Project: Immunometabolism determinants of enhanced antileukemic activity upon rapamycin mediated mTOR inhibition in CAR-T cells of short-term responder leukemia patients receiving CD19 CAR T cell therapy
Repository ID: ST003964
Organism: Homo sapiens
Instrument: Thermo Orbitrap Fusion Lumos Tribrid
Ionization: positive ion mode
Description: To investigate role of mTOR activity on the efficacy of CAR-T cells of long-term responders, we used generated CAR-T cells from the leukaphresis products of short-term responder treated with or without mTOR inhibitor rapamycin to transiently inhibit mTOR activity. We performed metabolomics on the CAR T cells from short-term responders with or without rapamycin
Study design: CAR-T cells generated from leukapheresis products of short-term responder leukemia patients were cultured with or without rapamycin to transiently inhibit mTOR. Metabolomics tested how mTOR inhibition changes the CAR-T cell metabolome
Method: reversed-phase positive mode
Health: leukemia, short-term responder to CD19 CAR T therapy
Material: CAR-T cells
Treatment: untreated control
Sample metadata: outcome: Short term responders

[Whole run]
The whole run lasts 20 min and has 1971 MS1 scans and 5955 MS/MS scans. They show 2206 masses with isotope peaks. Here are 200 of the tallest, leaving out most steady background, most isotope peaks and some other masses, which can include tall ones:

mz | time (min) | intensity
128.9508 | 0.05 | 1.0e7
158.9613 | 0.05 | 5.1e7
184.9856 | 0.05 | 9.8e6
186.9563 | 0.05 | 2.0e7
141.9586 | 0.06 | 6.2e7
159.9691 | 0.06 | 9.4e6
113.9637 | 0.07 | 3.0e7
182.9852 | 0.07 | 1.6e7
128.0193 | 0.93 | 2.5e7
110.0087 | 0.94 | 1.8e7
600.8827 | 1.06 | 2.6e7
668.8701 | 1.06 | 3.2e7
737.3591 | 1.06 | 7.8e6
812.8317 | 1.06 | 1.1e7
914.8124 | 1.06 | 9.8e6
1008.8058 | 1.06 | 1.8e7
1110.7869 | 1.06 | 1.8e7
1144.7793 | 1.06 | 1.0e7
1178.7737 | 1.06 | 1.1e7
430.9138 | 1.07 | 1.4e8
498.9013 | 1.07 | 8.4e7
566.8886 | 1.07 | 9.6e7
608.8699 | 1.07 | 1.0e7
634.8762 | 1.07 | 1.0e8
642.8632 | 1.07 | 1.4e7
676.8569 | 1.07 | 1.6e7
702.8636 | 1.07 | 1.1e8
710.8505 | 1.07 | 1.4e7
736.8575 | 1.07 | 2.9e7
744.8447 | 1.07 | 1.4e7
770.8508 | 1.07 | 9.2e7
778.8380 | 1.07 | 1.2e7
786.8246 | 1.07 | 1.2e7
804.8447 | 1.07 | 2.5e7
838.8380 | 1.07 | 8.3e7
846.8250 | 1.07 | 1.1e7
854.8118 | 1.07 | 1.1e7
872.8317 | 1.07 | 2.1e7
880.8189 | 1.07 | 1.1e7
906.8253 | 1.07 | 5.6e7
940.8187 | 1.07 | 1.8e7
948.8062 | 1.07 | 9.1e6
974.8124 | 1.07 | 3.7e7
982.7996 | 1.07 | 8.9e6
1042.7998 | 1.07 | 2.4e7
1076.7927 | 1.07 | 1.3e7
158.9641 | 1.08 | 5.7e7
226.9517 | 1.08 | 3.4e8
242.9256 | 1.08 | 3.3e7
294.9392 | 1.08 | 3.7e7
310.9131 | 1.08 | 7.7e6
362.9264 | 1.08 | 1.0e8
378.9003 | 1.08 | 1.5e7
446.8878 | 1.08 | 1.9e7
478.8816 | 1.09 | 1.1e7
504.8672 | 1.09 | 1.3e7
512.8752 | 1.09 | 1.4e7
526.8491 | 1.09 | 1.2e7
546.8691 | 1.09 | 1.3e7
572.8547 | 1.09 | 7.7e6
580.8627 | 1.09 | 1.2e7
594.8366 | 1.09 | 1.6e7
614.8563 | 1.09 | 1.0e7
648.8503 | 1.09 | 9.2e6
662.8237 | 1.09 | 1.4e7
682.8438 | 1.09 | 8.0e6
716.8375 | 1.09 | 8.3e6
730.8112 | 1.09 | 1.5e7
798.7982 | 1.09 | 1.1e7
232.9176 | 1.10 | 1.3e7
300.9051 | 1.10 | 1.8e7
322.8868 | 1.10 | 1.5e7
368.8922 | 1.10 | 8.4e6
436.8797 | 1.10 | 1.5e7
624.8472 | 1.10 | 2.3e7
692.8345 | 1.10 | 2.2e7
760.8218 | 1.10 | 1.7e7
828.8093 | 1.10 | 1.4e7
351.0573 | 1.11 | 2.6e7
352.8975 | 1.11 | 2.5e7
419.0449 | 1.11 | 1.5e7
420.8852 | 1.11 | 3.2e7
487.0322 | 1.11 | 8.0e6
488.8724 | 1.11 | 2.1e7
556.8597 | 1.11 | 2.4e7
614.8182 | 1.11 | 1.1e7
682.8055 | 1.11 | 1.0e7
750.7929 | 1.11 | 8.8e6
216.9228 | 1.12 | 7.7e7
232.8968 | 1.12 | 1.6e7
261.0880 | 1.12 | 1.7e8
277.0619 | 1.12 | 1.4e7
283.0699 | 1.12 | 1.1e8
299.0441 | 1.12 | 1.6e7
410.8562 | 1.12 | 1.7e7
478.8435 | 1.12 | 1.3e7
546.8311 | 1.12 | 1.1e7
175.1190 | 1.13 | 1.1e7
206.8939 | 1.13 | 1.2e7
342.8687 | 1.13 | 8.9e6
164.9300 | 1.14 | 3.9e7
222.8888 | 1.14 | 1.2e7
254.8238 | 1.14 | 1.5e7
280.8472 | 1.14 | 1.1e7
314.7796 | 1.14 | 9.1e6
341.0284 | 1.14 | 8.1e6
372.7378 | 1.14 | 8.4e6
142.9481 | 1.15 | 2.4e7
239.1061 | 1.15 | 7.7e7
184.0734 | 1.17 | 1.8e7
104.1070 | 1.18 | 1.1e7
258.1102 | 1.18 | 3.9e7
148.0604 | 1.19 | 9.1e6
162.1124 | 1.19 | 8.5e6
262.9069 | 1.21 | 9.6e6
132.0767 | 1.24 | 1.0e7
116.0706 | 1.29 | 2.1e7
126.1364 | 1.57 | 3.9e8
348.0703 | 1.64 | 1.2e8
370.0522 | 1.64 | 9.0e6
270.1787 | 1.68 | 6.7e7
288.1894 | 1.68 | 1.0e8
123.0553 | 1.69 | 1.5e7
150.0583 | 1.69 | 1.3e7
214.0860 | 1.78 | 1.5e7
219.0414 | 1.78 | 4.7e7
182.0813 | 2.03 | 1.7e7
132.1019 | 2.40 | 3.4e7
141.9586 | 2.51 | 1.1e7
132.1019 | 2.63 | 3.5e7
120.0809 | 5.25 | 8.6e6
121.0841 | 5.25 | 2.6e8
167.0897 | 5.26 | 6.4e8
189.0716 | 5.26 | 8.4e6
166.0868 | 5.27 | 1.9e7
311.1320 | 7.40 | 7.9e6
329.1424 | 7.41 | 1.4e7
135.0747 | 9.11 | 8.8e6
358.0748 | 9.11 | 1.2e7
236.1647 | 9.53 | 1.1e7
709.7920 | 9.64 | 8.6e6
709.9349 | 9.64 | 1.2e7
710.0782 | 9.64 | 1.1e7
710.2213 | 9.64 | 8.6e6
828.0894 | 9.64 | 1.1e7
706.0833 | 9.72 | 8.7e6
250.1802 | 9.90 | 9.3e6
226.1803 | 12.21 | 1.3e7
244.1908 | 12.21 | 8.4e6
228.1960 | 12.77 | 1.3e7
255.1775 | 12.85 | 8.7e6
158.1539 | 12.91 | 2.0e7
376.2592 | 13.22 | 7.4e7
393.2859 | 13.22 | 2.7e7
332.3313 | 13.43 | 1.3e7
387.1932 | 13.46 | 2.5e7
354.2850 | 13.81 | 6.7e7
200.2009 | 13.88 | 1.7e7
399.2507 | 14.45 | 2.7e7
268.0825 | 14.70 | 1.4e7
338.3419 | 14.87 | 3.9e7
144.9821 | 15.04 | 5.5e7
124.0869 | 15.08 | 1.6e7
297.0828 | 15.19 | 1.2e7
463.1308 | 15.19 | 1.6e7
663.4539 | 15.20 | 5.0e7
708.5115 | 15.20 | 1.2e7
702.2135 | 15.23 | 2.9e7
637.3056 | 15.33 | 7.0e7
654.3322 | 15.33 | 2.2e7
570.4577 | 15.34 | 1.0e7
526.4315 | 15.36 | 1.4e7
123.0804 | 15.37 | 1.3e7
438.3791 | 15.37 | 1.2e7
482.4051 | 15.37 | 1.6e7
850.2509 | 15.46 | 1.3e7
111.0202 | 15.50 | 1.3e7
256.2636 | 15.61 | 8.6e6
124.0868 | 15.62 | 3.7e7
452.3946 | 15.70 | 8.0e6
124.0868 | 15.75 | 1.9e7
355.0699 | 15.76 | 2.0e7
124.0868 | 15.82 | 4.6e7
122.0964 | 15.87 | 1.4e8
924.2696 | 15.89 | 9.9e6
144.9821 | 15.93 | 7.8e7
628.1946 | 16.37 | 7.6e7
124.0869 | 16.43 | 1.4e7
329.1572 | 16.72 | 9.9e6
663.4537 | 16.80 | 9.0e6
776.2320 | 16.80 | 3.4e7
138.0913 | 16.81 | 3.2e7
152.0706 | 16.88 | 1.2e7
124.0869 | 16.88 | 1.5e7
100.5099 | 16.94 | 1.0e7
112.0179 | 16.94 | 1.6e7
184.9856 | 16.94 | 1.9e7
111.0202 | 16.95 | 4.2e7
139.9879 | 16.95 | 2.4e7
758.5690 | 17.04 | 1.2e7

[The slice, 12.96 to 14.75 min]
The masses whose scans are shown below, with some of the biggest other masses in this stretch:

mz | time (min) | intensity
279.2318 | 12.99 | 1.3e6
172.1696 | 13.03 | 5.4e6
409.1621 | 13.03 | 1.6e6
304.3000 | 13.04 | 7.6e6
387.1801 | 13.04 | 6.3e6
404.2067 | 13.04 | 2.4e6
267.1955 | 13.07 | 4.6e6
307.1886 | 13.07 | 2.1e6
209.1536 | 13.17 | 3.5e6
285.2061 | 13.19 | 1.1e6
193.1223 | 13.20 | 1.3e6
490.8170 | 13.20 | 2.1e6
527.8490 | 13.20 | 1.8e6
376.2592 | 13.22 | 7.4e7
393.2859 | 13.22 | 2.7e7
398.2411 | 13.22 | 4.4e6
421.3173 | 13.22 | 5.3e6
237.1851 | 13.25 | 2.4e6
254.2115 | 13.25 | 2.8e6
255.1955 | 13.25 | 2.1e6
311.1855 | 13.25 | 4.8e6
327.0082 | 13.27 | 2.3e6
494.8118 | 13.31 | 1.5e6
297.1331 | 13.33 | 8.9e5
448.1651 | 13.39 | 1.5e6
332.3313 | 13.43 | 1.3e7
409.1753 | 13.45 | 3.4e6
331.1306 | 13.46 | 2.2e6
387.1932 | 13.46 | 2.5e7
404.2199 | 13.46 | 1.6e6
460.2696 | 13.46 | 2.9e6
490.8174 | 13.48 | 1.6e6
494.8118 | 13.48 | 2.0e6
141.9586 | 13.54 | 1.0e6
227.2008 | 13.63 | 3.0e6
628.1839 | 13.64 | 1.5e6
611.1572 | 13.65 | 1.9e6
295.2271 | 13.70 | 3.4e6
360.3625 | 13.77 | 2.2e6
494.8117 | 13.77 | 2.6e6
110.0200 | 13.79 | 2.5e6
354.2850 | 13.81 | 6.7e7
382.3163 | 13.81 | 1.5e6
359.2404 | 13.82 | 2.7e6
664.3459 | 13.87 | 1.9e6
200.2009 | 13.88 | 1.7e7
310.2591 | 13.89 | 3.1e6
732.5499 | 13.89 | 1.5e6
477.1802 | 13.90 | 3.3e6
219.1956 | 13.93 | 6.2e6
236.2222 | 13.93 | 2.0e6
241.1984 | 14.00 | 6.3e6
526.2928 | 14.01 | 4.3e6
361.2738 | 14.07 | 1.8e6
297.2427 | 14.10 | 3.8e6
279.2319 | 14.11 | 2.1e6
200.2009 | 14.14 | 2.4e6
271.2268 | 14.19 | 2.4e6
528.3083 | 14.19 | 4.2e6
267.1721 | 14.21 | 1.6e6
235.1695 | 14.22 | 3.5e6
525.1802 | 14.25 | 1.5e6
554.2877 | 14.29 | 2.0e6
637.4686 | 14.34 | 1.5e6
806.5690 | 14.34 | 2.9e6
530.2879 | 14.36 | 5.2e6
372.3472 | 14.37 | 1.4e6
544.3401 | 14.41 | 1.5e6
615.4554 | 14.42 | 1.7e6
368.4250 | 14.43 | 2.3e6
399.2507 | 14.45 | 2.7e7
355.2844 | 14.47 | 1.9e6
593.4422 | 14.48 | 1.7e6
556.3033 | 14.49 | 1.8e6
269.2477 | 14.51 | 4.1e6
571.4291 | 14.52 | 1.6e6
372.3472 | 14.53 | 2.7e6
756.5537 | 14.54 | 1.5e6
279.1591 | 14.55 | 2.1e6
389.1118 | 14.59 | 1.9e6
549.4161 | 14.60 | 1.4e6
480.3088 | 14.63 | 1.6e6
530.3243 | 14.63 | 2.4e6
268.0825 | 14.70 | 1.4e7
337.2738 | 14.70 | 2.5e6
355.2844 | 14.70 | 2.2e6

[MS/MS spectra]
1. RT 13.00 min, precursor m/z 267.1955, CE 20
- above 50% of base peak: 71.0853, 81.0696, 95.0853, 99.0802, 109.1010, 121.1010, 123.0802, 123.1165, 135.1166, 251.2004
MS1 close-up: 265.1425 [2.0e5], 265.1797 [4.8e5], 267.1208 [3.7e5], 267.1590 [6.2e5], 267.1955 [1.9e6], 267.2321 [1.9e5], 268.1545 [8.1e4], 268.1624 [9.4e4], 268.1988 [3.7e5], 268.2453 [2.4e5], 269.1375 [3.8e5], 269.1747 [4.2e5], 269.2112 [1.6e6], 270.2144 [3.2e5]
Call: Best ion formula, uncertain: C16H27O3+. Estimated probability 0.86.
Peak formulas, by exact mass: m/z 71.0853 C5H11+ | m/z 81.0696 C6H9+ | m/z 95.0853 C7H11+ | m/z 99.0802 C6H11O+ | m/z 109.1010 C8H13+ | m/z 121.1010 C9H13+ | m/z 123.0802 C8H11O+ | m/z 123.1165 C9H15+ | m/z 135.1166 C10H15+

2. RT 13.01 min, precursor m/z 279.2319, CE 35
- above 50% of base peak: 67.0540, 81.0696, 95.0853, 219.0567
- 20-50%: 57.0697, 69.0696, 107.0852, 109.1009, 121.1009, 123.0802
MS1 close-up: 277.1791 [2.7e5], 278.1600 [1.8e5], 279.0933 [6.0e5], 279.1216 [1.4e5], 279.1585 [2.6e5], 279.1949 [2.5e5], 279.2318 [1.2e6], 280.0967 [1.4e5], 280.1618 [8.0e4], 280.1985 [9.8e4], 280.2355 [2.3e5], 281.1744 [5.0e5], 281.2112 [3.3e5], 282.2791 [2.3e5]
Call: Ion formula C18H31O2+; adduct and structure open. Estimated probability 1.00.
Peak formulas, by exact mass: m/z 57.0697 C4H9+ | m/z 67.0540 C5H7+ | m/z 69.0696 C5H9+ | m/z 81.0696 C6H9+ | m/z 95.0853 C7H11+ | m/z 107.0852 C8H11+ | m/z 109.1009 C8H13+ | m/z 121.1009 C9H13+ | m/z 123.0802 C8H11O+

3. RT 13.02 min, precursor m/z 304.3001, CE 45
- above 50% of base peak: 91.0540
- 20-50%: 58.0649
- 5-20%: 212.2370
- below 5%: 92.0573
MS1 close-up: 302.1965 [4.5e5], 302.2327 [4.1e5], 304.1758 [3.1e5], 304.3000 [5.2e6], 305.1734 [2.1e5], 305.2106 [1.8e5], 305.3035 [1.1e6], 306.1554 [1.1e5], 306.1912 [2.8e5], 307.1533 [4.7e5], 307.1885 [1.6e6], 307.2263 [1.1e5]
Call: [M]+ of C21H38N: Benzododecinium, CCCCCCCCCCCC[N+](C)(C)Cc1ccccc1, or an isomer much like it. Estimated probability 0.97. Likely class: Benzene and substituted derivatives.
Peak formulas, by exact mass: m/z 58.0649 C3H8N+ | m/z 91.0540 C7H7+ | m/z 212.2370 C14H30N+ (C7H8 lost)

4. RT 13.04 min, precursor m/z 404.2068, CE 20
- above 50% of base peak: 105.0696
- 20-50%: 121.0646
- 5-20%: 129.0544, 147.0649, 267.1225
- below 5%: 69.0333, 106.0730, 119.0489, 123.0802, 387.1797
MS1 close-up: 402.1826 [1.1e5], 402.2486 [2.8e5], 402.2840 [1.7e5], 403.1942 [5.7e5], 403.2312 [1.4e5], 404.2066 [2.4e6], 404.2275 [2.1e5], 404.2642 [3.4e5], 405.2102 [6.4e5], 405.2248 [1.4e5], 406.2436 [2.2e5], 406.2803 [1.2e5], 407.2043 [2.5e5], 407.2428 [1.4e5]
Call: Ion C22H30NO6+, likely [M+NH4]+ of C22H26O6; structure open. Estimated probability 0.96.
Peak formulas, by exact mass: m/z 105.0696 C8H9+ | m/z 121.0646 C8H9O+ | m/z 129.0544 C6H9O3+ | m/z 147.0649 C6H11O4+ | m/z 267.1225 C14H19O5+
Ranked candidates for C22H26O6 [M+NH4]+: Cc1ccc(C2OC3COC(c4ccc(C)cc4)OC3C(C(O)CO)O2)cc1, p=0.47 | Cc1ccc(C2OCC(C(O)C(O)C3COC(c4ccc(C)cc4)O3)O2)cc1, p=0.09 | Cc1ccccc1C1OC2COC(c3ccccc3C)OC2C(C(O)CO)O1, p=0.04 | Cc1ccc(C2OCC(C3OC(c4ccc(C)cc4)OC3C(O)CO)O2)cc1, p=0.03 | something else, p=0.37

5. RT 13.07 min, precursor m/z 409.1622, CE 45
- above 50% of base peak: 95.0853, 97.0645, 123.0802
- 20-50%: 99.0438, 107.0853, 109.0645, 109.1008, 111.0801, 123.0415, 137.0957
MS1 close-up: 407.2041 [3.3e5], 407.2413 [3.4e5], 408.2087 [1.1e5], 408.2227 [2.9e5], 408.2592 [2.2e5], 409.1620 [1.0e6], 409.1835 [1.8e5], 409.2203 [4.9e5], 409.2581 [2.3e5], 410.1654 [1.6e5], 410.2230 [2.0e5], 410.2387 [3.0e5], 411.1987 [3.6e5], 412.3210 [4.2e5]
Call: Elutes with scan 4, and the two masses fit one molecule, C22H26O6, as [M+NH4]+ there and [M+Na]+ here. The ion is then C22H26NaO6+.
Peak formulas, by exact mass: m/z 95.0853 C7H11+ | m/z 97.0645 C6H9O+ | m/z 99.0438 C5H7O2+ | m/z 107.0853 C8H11+ | m/z 109.0645 C7H9O+ | m/z 109.1008 C8H13+ | m/z 111.0801 C7H11O+ | m/z 123.0415 C5H8NaO2+ | m/z 123.0802 C8H11O+ | m/z 137.0957 C9H13O+

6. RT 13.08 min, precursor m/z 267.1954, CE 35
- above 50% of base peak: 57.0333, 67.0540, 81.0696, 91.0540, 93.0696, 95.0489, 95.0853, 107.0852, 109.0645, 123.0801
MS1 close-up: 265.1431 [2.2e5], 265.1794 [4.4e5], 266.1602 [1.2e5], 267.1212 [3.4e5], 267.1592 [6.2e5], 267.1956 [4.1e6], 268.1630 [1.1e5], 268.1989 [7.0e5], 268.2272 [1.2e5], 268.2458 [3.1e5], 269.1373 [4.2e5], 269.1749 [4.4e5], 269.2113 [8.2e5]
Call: Ion formula C16H27O3+; adduct and structure open. Estimated probability 0.99.
Peak formulas, by exact mass: m/z 57.0333 C3H5O+ | m/z 67.0540 C5H7+ | m/z 81.0696 C6H9+ | m/z 91.0540 C7H7+ | m/z 93.0696 C7H9+ | m/z 95.0489 C6H7O+ | m/z 95.0853 C7H11+ | m/z 107.0852 C8H11+ | m/z 109.0645 C7H9O+ | m/z 123.0801 C8H11O+

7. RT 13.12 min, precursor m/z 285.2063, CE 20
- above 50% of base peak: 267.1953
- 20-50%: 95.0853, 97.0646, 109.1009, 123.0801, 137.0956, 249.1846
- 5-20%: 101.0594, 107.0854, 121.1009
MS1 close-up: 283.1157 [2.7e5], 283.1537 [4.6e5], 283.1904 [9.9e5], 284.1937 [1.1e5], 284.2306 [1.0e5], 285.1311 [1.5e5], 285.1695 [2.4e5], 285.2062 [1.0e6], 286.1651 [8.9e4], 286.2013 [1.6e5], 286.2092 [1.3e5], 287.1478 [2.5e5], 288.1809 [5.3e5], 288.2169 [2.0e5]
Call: Ion formula C16H29O4+; adduct and structure open. Estimated probability 1.00.
Peak formulas, by exact mass: m/z 95.0853 C7H11+ | m/z 97.0646 C6H9O+ | m/z 101.0594 C5H9O2+ | m/z 107.0854 C8H11+ | m/z 109.1009 C8H13+ | m/z 121.1009 C9H13+ | m/z 123.0801 C8H11O+ | m/z 137.0956 C9H13O+ | m/z 249.1846 C16H25O2+ (2 H2O lost) | m/z 267.1953 C16H27O3+ (H2O lost)

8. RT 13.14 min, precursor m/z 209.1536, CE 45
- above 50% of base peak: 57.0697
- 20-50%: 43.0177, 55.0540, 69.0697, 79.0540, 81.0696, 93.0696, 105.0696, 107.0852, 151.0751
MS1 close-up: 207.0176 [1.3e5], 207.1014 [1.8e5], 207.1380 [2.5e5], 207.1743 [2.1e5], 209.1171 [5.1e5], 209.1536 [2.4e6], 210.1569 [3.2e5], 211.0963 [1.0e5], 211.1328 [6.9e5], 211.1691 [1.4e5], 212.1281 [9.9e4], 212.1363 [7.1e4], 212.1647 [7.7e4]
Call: Ion formula C13H21O2+; adduct and structure open. Estimated probability 0.99.
Peak formulas, by exact mass: m/z 43.0177 C2H3O+ | m/z 55.0540 C4H7+ | m/z 57.0697 C4H9+ | m/z 69.0697 C5H9+ | m/z 79.0540 C6H7+ | m/z 81.0696 C6H9+ | m/z 93.0696 C7H9+ | m/z 105.0696 C8H9+ | m/z 107.0852 C8H11+ | m/z 151.0751 C9H11O2+ (C4H10 lost)

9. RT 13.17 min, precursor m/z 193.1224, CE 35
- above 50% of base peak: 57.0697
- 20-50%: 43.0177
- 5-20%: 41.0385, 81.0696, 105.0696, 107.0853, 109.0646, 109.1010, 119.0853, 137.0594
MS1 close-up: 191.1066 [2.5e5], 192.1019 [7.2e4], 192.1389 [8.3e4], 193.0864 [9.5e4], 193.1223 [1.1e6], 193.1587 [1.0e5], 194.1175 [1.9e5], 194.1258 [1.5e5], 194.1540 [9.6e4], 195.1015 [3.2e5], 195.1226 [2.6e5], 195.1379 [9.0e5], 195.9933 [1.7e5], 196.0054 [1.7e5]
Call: Ion formula C12H17O2+; adduct and structure open. Estimated probability 0.96.
Peak formulas, by exact mass: m/z 41.0385 C3H5+ | m/z 43.0177 C2H3O+ | m/z 57.0697 C4H9+ | m/z 81.0696 C6H9+ | m/z 105.0696 C8H9+ (C4H8O2 lost) | m/z 107.0853 C8H11+ (C4H6O2 lost) | m/z 109.0646 C7H9O+ (C5H8O lost) | m/z 109.1010 C8H13+ (C4H4O2 lost) | m/z 119.0853 C9H11+ (C3H6O2 lost) | m/z 137.0594 C8H9O2+ (C4H8 lost)

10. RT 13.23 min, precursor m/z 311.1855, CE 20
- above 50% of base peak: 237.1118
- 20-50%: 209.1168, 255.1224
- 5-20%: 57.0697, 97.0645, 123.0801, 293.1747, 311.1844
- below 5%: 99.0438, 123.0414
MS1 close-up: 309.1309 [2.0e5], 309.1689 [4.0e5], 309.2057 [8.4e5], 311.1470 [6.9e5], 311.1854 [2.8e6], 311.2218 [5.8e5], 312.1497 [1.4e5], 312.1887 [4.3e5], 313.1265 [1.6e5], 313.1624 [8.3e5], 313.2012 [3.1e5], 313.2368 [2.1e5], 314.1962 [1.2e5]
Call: Ion C17H27O5+, likely [M+H]+ of C17H26O5; structure open. Estimated probability 0.77.
Peak formulas, by exact mass: m/z 57.0697 C4H9+ | m/z 97.0645 C6H9O+ | m/z 123.0801 C8H11O+ | m/z 209.1168 C12H17O3+ | m/z 237.1118 C13H17O4+ (C4H10O lost) | m/z 255.1224 C13H19O5+ (C4H8 lost) | m/z 293.1747 C17H25O4+ (H2O lost) | m/z 311.1844 C17H27O5+ (precursor)

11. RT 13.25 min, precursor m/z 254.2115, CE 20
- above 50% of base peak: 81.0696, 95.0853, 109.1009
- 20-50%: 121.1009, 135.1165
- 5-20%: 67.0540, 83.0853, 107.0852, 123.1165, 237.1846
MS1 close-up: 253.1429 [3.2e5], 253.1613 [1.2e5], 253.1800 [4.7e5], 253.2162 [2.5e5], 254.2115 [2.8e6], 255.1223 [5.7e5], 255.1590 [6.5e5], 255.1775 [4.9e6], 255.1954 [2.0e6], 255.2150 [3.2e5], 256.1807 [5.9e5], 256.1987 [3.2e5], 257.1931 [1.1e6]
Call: Ion formula C15H28NO2+; adduct and structure open. Estimated probability 1.00.
Peak formulas, by exact mass: m/z 67.0540 C5H7+ | m/z 81.0696 C6H9+ | m/z 83.0853 C6H11+ | m/z 95.0853 C7H11+ | m/z 107.0852 C8H11+ | m/z 109.1009 C8H13+ | m/z 121.1009 C9H13+ | m/z 123.1165 C9H15+ | m/z 135.1165 C10H15+ | m/z 237.1846 C15H25O2+ (NH3 lost)

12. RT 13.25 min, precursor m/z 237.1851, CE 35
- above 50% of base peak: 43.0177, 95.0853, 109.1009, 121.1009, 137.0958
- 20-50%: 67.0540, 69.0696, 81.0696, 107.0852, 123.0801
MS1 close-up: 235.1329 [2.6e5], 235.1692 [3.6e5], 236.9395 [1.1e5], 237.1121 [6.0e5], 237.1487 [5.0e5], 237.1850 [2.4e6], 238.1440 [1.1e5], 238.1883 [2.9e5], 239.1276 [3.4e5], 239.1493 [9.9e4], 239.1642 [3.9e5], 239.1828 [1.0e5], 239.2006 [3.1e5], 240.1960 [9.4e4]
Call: Elutes with scan 11, whose fragments include this mass, so it may be a piece broken off in the ion source. From this scan alone: Ion formula C15H25O2+; adduct and structure open. Estimated probability 1.00.
Peak formulas, by exact mass: m/z 43.0177 C2H3O+ | m/z 67.0540 C5H7+ | m/z 69.0696 C5H9+ | m/z 81.0696 C6H9+ | m/z 95.0853 C7H11+ | m/z 107.0852 C8H11+ | m/z 109.1009 C8H13+ | m/z 121.1009 C9H13+ | m/z 123.0801 C8H11O+ | m/z 137.0958 C9H13O+

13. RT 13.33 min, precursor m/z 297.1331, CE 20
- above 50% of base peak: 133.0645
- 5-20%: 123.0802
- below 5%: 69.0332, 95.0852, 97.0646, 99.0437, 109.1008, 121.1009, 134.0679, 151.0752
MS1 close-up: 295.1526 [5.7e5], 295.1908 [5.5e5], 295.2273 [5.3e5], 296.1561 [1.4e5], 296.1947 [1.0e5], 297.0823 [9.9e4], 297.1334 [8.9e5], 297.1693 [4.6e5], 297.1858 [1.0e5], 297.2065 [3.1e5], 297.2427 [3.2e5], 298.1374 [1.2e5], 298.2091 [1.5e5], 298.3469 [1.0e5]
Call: Ion formula C15H21O6+; adduct and structure open. Estimated probability 0.99. Likely class: Benzene and substituted derivatives.
Peak formulas, by exact mass: m/z 123.0802 C8H11O+ | m/z 133.0645 C9H9O+

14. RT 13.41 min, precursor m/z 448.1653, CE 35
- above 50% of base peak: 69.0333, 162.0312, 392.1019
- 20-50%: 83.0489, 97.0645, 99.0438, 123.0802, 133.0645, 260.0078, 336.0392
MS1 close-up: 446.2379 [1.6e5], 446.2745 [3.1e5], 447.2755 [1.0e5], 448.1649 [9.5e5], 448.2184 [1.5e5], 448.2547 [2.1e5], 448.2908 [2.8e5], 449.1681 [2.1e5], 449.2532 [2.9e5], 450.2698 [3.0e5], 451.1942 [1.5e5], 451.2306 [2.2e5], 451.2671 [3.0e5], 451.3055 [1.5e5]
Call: Losses from the precursor: C4H8 to 392.1019. Formula candidates: C28H22N3O3+ 0.61. Top candidate: [M+H]+ of C28H21N3O3. Under C28H22N3O3+: fragment formulas: 392.1019 C24H14N3O3+, 133.0645 C9H9O+, 123.0802 C8H11O+, 99.0438 C5H7O2+, 97.0645 C6H9O+, 83.0489 C5H7O+, 69.0333 C4H5O+. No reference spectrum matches.

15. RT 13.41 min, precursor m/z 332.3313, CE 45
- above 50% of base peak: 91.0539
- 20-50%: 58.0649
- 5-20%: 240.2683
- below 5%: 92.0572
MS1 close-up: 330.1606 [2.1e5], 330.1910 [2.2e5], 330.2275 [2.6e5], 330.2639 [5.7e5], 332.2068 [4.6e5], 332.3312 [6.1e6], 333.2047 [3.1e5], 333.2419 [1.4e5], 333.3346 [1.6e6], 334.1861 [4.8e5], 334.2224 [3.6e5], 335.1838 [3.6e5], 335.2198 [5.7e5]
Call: [M]+ of C23H42N: Benzyl-dimethyl-tetradecylammonium, CCCCCCCCCCCCCC[N+](C)(C)Cc1ccccc1, or an isomer much like it. Estimated probability 0.96. Likely class: Benzene and substituted derivatives.
Peak formulas, by exact mass: m/z 58.0649 C3H8N+ | m/z 91.0539 C7H7+ | m/z 240.2683 C16H34N+ (C7H8 lost)

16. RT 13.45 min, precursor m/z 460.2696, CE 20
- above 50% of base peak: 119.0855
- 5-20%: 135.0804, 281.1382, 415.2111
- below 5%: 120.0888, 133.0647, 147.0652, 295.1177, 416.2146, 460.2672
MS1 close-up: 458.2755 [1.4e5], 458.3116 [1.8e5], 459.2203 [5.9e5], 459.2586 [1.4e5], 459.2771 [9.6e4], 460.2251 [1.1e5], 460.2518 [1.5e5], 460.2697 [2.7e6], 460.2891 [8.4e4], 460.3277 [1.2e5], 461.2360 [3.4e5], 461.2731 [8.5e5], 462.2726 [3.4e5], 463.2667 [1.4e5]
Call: Level 4: C26H38NO6+.
Peak formulas, by exact mass: m/z 119.0855 C9H11+ | m/z 135.0804 C9H11O+ | m/z 281.1382 C15H21O5+ | m/z 415.2111 C24H31O6+ (C2H7N lost) | m/z 460.2672 C26H38NO6+ (precursor)

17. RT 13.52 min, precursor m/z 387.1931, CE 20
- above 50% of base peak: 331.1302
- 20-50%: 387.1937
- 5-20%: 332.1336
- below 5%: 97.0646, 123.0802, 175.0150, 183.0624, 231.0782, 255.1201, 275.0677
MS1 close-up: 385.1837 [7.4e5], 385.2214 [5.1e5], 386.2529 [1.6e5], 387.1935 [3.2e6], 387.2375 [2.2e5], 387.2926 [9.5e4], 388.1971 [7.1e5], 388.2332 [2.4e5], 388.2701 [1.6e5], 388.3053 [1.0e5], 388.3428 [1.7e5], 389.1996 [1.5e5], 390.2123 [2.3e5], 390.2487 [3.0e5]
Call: Losses from the precursor: C4H8 to 331.1302. Formula candidates: C24H28NaO3+ 0.17. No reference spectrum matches.

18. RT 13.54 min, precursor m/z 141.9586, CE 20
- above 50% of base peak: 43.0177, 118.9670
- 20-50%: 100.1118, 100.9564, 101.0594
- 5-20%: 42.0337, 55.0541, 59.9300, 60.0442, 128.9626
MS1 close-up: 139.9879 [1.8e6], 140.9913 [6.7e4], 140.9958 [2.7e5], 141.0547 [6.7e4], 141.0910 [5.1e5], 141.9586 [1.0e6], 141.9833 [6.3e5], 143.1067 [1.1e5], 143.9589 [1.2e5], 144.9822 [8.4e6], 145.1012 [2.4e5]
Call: Likely metal adduct ion. Estimated probability 0.54.

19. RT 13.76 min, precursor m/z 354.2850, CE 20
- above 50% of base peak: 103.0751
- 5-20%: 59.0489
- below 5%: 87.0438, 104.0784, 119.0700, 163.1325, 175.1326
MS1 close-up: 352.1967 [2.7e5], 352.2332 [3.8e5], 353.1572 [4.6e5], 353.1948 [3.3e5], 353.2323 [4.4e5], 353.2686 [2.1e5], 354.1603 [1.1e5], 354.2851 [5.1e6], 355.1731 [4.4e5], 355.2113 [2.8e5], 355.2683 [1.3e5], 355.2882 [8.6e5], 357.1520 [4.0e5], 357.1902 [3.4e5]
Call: Ion C17H40NO6+, likely [M+NH4]+ of C17H36O6; structure open. Estimated probability 0.93. Likely class: Organooxygen compounds.
Peak formulas, by exact mass: m/z 59.0489 C3H7O+ | m/z 103.0751 C5H11O2+
Ranked candidates for C17H36O6 [M+NH4]+: CCCCOCCOCCOCOCCOCCOCCCC, p=0.42 | something else, p=0.58

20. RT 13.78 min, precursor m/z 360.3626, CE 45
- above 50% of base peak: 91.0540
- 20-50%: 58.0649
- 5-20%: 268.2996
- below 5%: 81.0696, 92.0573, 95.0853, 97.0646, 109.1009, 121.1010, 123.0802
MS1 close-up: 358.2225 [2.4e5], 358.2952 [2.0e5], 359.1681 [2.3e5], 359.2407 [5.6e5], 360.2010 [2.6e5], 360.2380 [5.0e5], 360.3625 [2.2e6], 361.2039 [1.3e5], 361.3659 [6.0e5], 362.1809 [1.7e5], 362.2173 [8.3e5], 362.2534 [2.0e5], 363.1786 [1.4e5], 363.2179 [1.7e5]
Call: [M]+ of C25H46N: Cetalkonium, CCCCCCCCCCCCCCCC[N+](C)(C)Cc1ccccc1, or an isomer much like it. Estimated probability 0.95. Likely class: Benzene and substituted derivatives.
Peak formulas, by exact mass: m/z 58.0649 C3H8N+ | m/z 91.0540 C7H7+ | m/z 268.2996 C18H38N+ (C7H8 lost)

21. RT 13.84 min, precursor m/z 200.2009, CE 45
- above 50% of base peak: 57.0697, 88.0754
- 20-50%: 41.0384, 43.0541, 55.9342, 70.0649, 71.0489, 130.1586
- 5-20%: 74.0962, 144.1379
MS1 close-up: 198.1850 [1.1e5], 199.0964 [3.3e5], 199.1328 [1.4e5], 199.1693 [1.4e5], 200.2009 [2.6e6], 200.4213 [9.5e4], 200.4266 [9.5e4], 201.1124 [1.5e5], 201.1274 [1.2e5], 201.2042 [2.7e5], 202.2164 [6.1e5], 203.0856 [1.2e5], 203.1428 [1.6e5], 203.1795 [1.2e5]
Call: Ion C12H26NO+, likely [M+H]+ of C12H25NO; structure open. Estimated probability 0.94.
Peak formulas, by exact mass: m/z 41.0384 C3H5+ | m/z 43.0541 C3H7+ | m/z 57.0697 C4H9+ | m/z 70.0649 C4H8N+ | m/z 71.0489 C4H7O+ | m/z 74.0962 C4H12N+ | m/z 88.0754 C4H10NO+ | m/z 130.1586 C8H20N+ (C4H6O lost) | m/z 144.1379 C8H18NO+ (C4H8 lost)
Ranked candidates for C12H25NO [M+H]+: Dodecanamide, CCCCCCCCCCCC(N)=O, p=0.11 | something else, p=0.89

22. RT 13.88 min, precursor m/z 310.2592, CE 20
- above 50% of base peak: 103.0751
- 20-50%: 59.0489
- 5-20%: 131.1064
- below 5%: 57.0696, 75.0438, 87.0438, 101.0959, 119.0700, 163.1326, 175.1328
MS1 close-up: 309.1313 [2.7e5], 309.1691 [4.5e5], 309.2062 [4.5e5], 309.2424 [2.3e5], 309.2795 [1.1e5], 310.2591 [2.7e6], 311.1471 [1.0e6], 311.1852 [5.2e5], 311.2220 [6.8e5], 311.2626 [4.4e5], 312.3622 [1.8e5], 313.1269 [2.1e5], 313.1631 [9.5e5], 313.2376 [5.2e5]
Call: Ion C15H36NO5+, likely [M+NH4]+ of C15H32O5; structure open. Estimated probability 0.97. Likely class: Organooxygen compounds.
Peak formulas, by exact mass: m/z 59.0489 C3H7O+ | m/z 87.0438 C4H7O2+ | m/z 103.0751 C5H11O2+ | m/z 131.1064 C7H15O2+
Ranked candidates for C15H32O5 [M+NH4]+: CCCCOCCOCCOCOCCOCCCC (in silico), p=0.19 | something else, p=0.81

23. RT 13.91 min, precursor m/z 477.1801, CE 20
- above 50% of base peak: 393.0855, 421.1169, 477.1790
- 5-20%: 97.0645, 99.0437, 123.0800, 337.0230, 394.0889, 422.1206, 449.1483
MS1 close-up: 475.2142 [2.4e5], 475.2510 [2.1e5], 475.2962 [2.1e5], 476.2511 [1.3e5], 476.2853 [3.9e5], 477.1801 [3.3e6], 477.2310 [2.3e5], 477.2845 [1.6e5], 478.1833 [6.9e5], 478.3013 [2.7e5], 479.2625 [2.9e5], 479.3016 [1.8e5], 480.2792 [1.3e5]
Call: Best ion formula, uncertain: C21H35O8P2+. A better scan would help confirm this. Estimated probability 0.73.
Peak formulas, by exact mass: m/z 97.0645 C6H9O+ | m/z 99.0437 C5H7O2+ | m/z 123.0800 C8H11O+ | m/z 337.0230 C11H15O8P2+ | m/z 393.0855 C15H23O8P2+ (C6H12 lost) | m/z 421.1169 C17H27O8P2+ (C4H8 lost) | m/z 449.1483 C19H31O8P2+ (C2H4 lost) | m/z 477.1790 C21H35O8P2+ (precursor)
Ranked candidates for C21H34O8P2 [M+H]+: CCOP1(=O)OCC2(CO1)COP(=O)(Oc1ccc(C(C)(C)C)cc1C(C)(C)C)OC2 (in silico), p=0.07 | CCOP1(=O)OCC2(CO1)COP(=O)(Oc1c(C(C)(C)C)cccc1C(C)(C)C)OC2 (in silico), p=0.03 | something else, p=0.90

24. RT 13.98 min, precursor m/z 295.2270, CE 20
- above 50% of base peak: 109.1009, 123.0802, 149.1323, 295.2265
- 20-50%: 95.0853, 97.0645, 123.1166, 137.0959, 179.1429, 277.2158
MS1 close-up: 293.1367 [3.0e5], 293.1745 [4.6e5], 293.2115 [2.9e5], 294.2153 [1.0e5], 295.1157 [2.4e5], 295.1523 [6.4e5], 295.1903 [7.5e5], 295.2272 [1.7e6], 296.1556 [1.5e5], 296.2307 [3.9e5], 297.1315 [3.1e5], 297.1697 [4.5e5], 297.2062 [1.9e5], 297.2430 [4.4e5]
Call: Ion formula C18H31O3+; adduct and structure open. Estimated probability 1.00.
Peak formulas, by exact mass: m/z 95.0853 C7H11+ | m/z 97.0645 C6H9O+ | m/z 109.1009 C8H13+ | m/z 123.0802 C8H11O+ | m/z 123.1166 C9H15+ | m/z 137.0959 C9H13O+ | m/z 149.1323 C11H17+ | m/z 179.1429 C12H19O+ | m/z 277.2158 C18H29O2+ (H2O lost) | m/z 295.2265 C18H31O3+ (precursor)

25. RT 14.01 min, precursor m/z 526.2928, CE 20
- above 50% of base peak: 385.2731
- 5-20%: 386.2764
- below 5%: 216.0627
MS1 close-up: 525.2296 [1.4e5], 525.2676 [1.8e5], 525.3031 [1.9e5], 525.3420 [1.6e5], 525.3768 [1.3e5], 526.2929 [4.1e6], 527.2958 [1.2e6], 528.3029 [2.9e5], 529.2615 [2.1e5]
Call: Ion formula C27H45NO7P+; adduct and structure open. Estimated probability 0.99. Likely class: Glycerophospholipids.
Peak formulas, by exact mass: m/z 385.2731 C25H37O3+

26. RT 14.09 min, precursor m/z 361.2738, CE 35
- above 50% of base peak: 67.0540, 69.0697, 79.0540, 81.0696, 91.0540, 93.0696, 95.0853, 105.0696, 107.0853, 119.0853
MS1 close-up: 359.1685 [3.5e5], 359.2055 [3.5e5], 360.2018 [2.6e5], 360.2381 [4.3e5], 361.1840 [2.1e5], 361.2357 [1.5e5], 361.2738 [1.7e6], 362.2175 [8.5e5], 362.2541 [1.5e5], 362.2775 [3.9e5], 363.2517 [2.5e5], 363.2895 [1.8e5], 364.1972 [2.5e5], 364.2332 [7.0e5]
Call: Ion formula C23H37O3+; adduct and structure open. Estimated probability 1.00.
Peak formulas, by exact mass: m/z 67.0540 C5H7+ | m/z 69.0697 C5H9+ | m/z 79.0540 C6H7+ | m/z 81.0696 C6H9+ | m/z 91.0540 C7H7+ | m/z 93.0696 C7H9+ | m/z 95.0853 C7H11+ | m/z 105.0696 C8H9+ | m/z 107.0853 C8H11+ | m/z 119.0853 C9H11+

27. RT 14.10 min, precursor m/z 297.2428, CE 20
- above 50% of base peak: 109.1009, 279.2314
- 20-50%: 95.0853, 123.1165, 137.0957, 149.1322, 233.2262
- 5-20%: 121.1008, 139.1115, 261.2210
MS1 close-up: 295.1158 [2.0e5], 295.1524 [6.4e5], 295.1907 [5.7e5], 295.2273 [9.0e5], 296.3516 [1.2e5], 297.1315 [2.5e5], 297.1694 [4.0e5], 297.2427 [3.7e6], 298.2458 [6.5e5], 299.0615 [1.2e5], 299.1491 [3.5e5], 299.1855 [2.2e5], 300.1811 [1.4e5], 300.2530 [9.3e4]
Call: Ion C18H33O3+, likely [M+H]+ of C18H32O3; structure open. Estimated probability 0.76.
Peak formulas, by exact mass: m/z 95.0853 C7H11+ | m/z 109.1009 C8H13+ | m/z 121.1008 C9H13+ | m/z 123.1165 C9H15+ | m/z 137.0957 C9H13O+ | m/z 139.1115 C9H15O+ | m/z 149.1322 C11H17+ | m/z 233.2262 C17H29+ (CH2O2 + H2O lost) | m/z 261.2210 C18H29O+ (2 H2O lost) | m/z 279.2314 C18H31O2+ (H2O lost)

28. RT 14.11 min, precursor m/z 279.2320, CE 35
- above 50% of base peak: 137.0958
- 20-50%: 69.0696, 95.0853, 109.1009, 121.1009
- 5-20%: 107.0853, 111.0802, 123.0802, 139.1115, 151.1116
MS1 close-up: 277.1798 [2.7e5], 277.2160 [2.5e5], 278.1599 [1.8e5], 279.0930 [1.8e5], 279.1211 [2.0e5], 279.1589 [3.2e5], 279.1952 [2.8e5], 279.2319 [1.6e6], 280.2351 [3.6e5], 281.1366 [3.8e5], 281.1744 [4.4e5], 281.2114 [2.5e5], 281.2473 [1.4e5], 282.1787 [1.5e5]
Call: Elutes with scan 27, and together they fit one molecule, C18H32O3, as [M+H]+ there and [M+H-H2O]+ here. That would make the ion C18H31O2+.
Peak formulas, by exact mass: m/z 69.0696 C5H9+ | m/z 95.0853 C7H11+ | m/z 107.0853 C8H11+ | m/z 109.1009 C8H13+ | m/z 111.0802 C7H11O+ | m/z 121.1009 C9H13+ | m/z 123.0802 C8H11O+ | m/z 137.0958 C9H13O+ | m/z 139.1115 C9H15O+ | m/z 151.1116 C10H15O+

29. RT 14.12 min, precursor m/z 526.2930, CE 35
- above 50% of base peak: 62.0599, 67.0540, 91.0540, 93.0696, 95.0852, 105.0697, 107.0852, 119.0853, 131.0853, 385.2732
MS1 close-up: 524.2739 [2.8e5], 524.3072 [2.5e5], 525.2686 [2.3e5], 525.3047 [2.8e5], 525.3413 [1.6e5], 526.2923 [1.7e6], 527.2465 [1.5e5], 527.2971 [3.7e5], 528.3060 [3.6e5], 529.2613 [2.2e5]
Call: Ion formula C27H45NO7P+; adduct and structure open. Estimated probability 1.00. Likely class: Glycerophospholipids.
Peak formulas, by exact mass: m/z 62.0599 C2H8NO+ | m/z 67.0540 C5H7+ | m/z 91.0540 C7H7+ | m/z 93.0696 C7H9+ | m/z 95.0852 C7H11+ | m/z 105.0697 C8H9+ | m/z 107.0852 C8H11+ | m/z 119.0853 C9H11+ | m/z 131.0853 C10H11+ | m/z 385.2732 C25H37O3+

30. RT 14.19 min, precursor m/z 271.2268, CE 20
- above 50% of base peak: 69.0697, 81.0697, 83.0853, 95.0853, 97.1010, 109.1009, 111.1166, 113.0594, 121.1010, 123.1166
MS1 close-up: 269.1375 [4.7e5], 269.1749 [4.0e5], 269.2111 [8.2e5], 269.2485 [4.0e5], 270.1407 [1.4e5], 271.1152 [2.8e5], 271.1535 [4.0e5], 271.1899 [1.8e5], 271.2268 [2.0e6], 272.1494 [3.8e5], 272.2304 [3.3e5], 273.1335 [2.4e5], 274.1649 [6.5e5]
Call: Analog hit: FA 16:1 | [M+H-H2O]+ | delta +34.0055 | +H2O2. That gives C16H31O3+. The formula is firmer than the structure.
Peak formulas, by exact mass: m/z 69.0697 C5H9+ | m/z 81.0697 C6H9+ | m/z 83.0853 C6H11+ | m/z 95.0853 C7H11+ | m/z 97.1010 C7H13+ | m/z 109.1009 C8H13+ | m/z 111.1166 C8H15+ | m/z 113.0594 C6H9O2+ | m/z 121.1010 C9H13+ | m/z 123.1166 C9H15+

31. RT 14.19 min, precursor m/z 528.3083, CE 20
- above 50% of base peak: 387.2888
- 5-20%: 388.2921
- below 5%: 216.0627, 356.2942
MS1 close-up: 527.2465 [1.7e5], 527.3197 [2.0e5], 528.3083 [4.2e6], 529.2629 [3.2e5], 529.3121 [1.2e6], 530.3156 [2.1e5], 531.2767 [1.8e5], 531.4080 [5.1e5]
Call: Ion formula C27H47NO7P+; adduct and structure open. Estimated probability 0.98. Likely class: Glycerophospholipids.
Peak formulas, by exact mass: m/z 387.2888 C25H39O3+

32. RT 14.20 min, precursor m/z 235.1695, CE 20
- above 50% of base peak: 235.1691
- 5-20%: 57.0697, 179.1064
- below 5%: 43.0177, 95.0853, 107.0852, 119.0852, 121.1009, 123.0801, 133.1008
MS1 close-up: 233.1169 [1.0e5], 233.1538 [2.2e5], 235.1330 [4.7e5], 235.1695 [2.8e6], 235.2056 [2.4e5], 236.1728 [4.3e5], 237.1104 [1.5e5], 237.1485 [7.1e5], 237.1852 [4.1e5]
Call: Ion formula C15H23O2+; adduct and structure open. Estimated probability 1.00.
Peak formulas, by exact mass: m/z 43.0177 C2H3O+ | m/z 57.0697 C4H9+ | m/z 95.0853 C7H11+ | m/z 107.0852 C8H11+ | m/z 119.0852 C9H11+ | m/z 121.1009 C9H13+ | m/z 123.0801 C8H11O+ | m/z 133.1008 C10H13+ | m/z 179.1064 C11H15O2+ (C4H8 lost) | m/z 235.1691 C15H23O2+ (precursor)

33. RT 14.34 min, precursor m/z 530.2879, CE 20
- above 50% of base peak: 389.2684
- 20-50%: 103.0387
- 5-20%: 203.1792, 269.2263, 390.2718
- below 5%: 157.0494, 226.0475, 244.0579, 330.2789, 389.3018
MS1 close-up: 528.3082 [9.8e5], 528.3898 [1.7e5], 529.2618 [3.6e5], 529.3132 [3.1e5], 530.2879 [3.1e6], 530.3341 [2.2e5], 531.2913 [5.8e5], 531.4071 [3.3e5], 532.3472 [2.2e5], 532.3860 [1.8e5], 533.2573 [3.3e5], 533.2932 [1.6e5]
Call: Ion formula C26H45NO8P+; adduct and structure open. Estimated probability 0.97. Likely class: Glycerophospholipids.
Peak formulas, by exact mass: m/z 103.0387 C4H7O3+ | m/z 203.1792 C15H23+ | m/z 269.2263 C20H29+ | m/z 389.2684 C24H37O4+

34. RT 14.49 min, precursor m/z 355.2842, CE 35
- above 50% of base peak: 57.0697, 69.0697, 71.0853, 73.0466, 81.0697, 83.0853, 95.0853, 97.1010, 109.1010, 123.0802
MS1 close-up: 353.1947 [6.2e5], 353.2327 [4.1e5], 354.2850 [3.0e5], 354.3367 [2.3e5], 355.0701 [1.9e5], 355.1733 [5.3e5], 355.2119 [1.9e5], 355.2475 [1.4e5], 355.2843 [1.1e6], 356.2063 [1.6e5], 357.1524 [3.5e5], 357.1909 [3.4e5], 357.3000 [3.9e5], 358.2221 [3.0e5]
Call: Ion formula C21H39O4+; adduct and structure open. Estimated probability 1.00.
Peak formulas, by exact mass: m/z 57.0697 C4H9+ | m/z 69.0697 C5H9+ | m/z 71.0853 C5H11+ | m/z 81.0697 C6H9+ | m/z 83.0853 C6H11+ | m/z 95.0853 C7H11+ | m/z 97.1010 C7H13+ | m/z 109.1010 C8H13+ | m/z 123.0802 C8H11O+

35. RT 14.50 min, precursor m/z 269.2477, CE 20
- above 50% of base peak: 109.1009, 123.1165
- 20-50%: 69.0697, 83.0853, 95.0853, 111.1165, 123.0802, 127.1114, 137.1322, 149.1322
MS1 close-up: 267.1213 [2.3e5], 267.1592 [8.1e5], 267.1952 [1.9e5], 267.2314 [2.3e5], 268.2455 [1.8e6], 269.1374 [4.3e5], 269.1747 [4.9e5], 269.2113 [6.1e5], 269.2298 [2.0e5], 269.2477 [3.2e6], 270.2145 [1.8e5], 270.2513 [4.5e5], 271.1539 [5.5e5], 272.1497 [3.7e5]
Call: Ion C17H33O2+, likely [M+H]+ of C17H32O2; structure open. Estimated probability 0.84.
Peak formulas, by exact mass: m/z 69.0697 C5H9+ | m/z 83.0853 C6H11+ | m/z 95.0853 C7H11+ | m/z 109.1009 C8H13+ | m/z 111.1165 C8H15+ | m/z 123.0802 C8H11O+ | m/z 123.1165 C9H15+ | m/z 127.1114 C8H15O+ | m/z 137.1322 C10H17+
Ranked candidates for C17H32O2 [M+H]+: CC(O)CC1C(C)(O)CCC2C(C)(C)CCCC21C, p=0.16 | something else, p=0.84

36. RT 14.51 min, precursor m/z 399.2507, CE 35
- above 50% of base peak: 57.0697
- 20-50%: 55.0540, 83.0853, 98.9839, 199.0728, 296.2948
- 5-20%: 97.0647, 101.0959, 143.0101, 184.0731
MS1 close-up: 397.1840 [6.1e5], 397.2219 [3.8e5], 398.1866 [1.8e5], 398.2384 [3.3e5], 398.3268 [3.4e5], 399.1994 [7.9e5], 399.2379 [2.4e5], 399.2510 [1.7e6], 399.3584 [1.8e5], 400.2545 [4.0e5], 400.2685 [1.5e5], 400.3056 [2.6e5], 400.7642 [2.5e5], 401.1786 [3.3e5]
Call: [M+H]+ of C18H39O7P, probably Tri(butoxyethyl)phosphate, CCCCOCCOP(=O)(OCCOCCCC)OCCOCCCC. Estimated probability 0.80. Likely class: Organic phosphoric acids and derivatives.
Peak formulas, by exact mass: m/z 55.0540 C4H7+ | m/z 57.0697 C4H9+ from *CCCC | m/z 83.0853 C6H11+ | m/z 97.0647 C6H9O+ | m/z 98.9839 H4O4P+ | m/z 101.0959 C6H13O+ from *CCOCCCC | m/z 143.0101 C2H8O5P+ | m/z 199.0728 C6H16O5P+
Ranked candidates for C18H39O7P [M+H]+: Tri(butoxyethyl)phosphate, CCCCOCCOP(=O)(OCCOCCCC)OCCOCCCC, p=0.80 | tris[2-(2-methylpropoxy)ethyl] phosphate, CC(C)COCCOP(=O)(OCCOCC(C)C)OCCOCC(C)C, p=0.09 | something else, p=0.11

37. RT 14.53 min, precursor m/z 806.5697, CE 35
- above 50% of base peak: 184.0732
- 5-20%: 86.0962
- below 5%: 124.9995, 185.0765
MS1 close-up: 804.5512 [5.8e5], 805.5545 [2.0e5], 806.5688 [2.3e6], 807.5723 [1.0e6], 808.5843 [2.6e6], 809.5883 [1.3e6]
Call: Lipid PC 38:6 (C46H80NO8P, [M+H]+); chains and positions are not fixed. Estimated probability 0.97.
Peak formulas, by exact mass: m/z 86.0962 C5H12N+ | m/z 184.0732 C5H15NO4P+

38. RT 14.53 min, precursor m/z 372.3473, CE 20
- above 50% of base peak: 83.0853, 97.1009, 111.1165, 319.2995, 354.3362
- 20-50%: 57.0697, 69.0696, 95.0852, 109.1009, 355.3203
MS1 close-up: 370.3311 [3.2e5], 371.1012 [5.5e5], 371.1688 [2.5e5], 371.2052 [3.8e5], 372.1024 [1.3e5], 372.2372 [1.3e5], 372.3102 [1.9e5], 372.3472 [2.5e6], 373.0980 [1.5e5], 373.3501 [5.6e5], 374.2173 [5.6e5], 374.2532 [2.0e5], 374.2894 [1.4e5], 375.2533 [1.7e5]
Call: Ion formula C22H46NO3+; adduct and structure open. Estimated probability 1.00.
Peak formulas, by exact mass: m/z 57.0697 C4H9+ | m/z 69.0696 C5H9+ | m/z 83.0853 C6H11+ | m/z 95.0852 C7H11+ | m/z 97.1009 C7H13+ | m/z 109.1009 C8H13+ | m/z 111.1165 C8H15+ | m/z 319.2995 C22H39O+ (2 H2O + NH3 lost) | m/z 354.3362 C22H44NO2+ (H2O lost) | m/z 355.3203 C22H43O3+ (NH3 lost)

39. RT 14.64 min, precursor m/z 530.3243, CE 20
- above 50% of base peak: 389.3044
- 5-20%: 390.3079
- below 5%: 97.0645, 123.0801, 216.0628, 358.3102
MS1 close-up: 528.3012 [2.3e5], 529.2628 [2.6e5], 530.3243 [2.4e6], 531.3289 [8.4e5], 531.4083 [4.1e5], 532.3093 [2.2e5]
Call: Lipid: LPE 22:4 (C27H48NO7P, [M+H]+).
Peak formulas, by exact mass: m/z 389.3044 C25H41O3+

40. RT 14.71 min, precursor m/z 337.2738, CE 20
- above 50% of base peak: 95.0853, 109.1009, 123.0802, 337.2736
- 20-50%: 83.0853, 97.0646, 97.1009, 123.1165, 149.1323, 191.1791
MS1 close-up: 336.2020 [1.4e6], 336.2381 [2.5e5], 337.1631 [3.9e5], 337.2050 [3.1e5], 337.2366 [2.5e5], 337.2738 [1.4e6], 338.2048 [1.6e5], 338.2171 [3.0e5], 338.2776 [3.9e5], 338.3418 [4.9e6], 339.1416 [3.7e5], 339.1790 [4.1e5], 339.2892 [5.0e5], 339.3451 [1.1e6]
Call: Best ion formula, uncertain: C21H37O3+. Estimated probability 0.53.
Peak formulas, by exact mass: m/z 83.0853 C6H11+ | m/z 95.0853 C7H11+ | m/z 97.0646 C6H9O+ | m/z 97.1009 C7H13+ | m/z 109.1009 C8H13+ | m/z 123.0802 C8H11O+ | m/z 123.1165 C9H15+ | m/z 149.1323 C11H17+ | m/z 191.1791 C14H23+ | m/z 337.2736 C21H37O3+ (precursor)

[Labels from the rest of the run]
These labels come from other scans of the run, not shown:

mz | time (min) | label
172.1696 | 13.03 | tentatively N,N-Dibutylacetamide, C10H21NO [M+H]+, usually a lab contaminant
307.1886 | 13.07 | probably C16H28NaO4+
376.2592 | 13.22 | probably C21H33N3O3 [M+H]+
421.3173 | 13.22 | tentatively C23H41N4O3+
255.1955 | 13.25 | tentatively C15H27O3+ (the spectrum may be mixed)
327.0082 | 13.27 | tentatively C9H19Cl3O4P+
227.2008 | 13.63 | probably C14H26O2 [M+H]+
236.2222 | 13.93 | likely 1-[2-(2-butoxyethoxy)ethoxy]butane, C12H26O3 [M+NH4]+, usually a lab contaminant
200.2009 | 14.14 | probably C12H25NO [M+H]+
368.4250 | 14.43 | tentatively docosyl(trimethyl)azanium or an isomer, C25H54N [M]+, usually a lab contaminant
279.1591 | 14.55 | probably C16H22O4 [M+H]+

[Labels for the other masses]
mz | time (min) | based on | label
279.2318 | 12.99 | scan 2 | C18H31O2+
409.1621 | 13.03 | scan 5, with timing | probably [M+Na]+ of the molecule that gives 404.2067 (C22H26O6)
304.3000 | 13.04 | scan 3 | Benzododecinium or an isomer, C21H38N [M]+, usually a lab contaminant
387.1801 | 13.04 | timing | probably [M+H]+ of the molecule that gives 404.2067 (C22H26O6)
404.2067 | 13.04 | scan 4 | probably C22H26O6 [M+NH4]+
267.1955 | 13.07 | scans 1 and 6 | tentatively C16H27O3+
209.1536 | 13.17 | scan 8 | C13H21O2+
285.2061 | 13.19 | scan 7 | C16H29O4+
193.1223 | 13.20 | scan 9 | C12H17O2+
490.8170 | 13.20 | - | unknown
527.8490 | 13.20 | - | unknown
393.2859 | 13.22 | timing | probably [M+NH4]+ of the molecule that gives 376.2592 (C21H33N3O3)
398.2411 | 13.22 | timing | probably [M+Na]+ of the molecule that gives 376.2592 (C21H33N3O3)
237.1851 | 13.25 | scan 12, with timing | C15H25O2+, probably an in-source fragment of the molecule that gives 254.2115 (C15H28NO2+)
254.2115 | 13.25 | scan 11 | C15H28NO2+
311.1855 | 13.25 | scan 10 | probably C17H26O5 [M+H]+
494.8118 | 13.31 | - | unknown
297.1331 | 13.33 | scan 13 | C15H21O6+
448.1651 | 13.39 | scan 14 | unknown
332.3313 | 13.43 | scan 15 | Benzyl-dimethyl-tetradecylammonium or an isomer, C23H42N [M]+, usually a lab contaminant
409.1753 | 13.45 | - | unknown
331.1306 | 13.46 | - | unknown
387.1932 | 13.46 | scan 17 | unknown
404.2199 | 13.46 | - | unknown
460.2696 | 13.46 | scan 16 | C26H38NO6+
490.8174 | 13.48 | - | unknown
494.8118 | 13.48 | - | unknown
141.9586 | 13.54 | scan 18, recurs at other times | probably a metal adduct ion (perhaps background, or a peak's tail)
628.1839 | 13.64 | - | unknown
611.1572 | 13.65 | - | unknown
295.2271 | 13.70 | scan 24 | C18H31O3+
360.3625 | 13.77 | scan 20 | Cetalkonium or an isomer, C25H46N [M]+, usually a lab contaminant
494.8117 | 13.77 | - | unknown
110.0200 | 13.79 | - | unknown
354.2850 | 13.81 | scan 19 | probably C17H36O6 [M+NH4]+
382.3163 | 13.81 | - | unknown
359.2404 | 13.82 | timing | probably [M+Na]+ of the molecule that gives 354.2850 (C17H36O6)
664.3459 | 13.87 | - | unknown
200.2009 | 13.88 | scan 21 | probably C12H25NO [M+H]+
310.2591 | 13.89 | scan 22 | probably C15H32O5 [M+NH4]+
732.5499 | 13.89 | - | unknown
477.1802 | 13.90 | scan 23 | tentatively C21H35O8P2+
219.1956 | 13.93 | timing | probably [M+H]+ of the molecule that gives 236.2222 (likely 1-[2-(2-butoxyethoxy)ethoxy]butane), usually a lab contaminant
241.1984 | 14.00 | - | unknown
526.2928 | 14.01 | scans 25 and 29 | C27H45NO7P+
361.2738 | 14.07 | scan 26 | C23H37O3+
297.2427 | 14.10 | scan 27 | probably C18H32O3 [M+H]+
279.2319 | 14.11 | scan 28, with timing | probably [M+H-H2O]+ of the molecule that gives 297.2427 (C18H32O3)
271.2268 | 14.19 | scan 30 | C16H31O3+
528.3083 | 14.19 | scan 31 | C27H47NO7P+
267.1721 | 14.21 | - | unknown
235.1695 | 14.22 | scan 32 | C15H23O2+
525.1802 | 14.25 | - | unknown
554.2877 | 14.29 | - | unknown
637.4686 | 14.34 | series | probably a PEG-type polymer or detergent, in a series 44.026 Da apart in neutral mass
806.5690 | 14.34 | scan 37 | PC 38:6, C46H80NO8P [M+H]+
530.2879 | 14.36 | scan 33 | C26H45NO8P+
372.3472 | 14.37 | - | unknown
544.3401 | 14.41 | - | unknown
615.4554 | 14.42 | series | probably a PEG-type polymer or detergent, in a series 44.026 Da apart in neutral mass
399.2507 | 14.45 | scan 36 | likely Tri(butoxyethyl)phosphate, C18H39O7P [M+H]+, usually a lab contaminant
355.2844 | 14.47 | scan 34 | C21H39O4+
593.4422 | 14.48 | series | probably a PEG-type polymer or detergent, in a series 44.026 Da apart in neutral mass
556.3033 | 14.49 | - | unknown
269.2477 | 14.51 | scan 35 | probably C17H32O2 [M+H]+
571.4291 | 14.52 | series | probably a PEG-type polymer or detergent, in a series 44.026 Da apart in neutral mass
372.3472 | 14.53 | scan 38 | C22H46NO3+
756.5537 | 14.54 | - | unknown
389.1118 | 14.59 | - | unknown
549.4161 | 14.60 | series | probably a PEG-type polymer or detergent, in a series 44.026 Da apart in neutral mass
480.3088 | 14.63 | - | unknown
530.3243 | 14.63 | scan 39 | LPE 22:4, C27H48NO7P [M+H]+
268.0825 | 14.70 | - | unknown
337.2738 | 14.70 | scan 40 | tentatively C21H37O3+
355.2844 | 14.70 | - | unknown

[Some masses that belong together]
- At 13.04 min, 3 masses probably come from one molecule, C22H26O6: 404.2067 [M+NH4]+, 387.1801 [M+H]+ and 409.1621 [M+Na]+.
- At 13.22 min, 3 masses probably come from one molecule, C21H33N3O3: 376.2592 [M+H]+, 398.2411 [M+Na]+ and 393.2859 [M+NH4]+.
- At 13.81 min, 2 masses probably come from one molecule, C17H36O6: 354.2850 [M+NH4]+ and 359.2404 [M+Na]+.
- At 13.93 min, 2 masses probably come from one molecule, likely 1-[2-(2-butoxyethoxy)ethoxy]butane (C12H26O3), usually a lab contaminant: 236.2222 [M+NH4]+ and 219.1956 [M+H]+.
- At 14.10 min, 2 masses probably come from one molecule, C18H32O3: 297.2427 [M+H]+ and 279.2319 [M+H-H2O]+.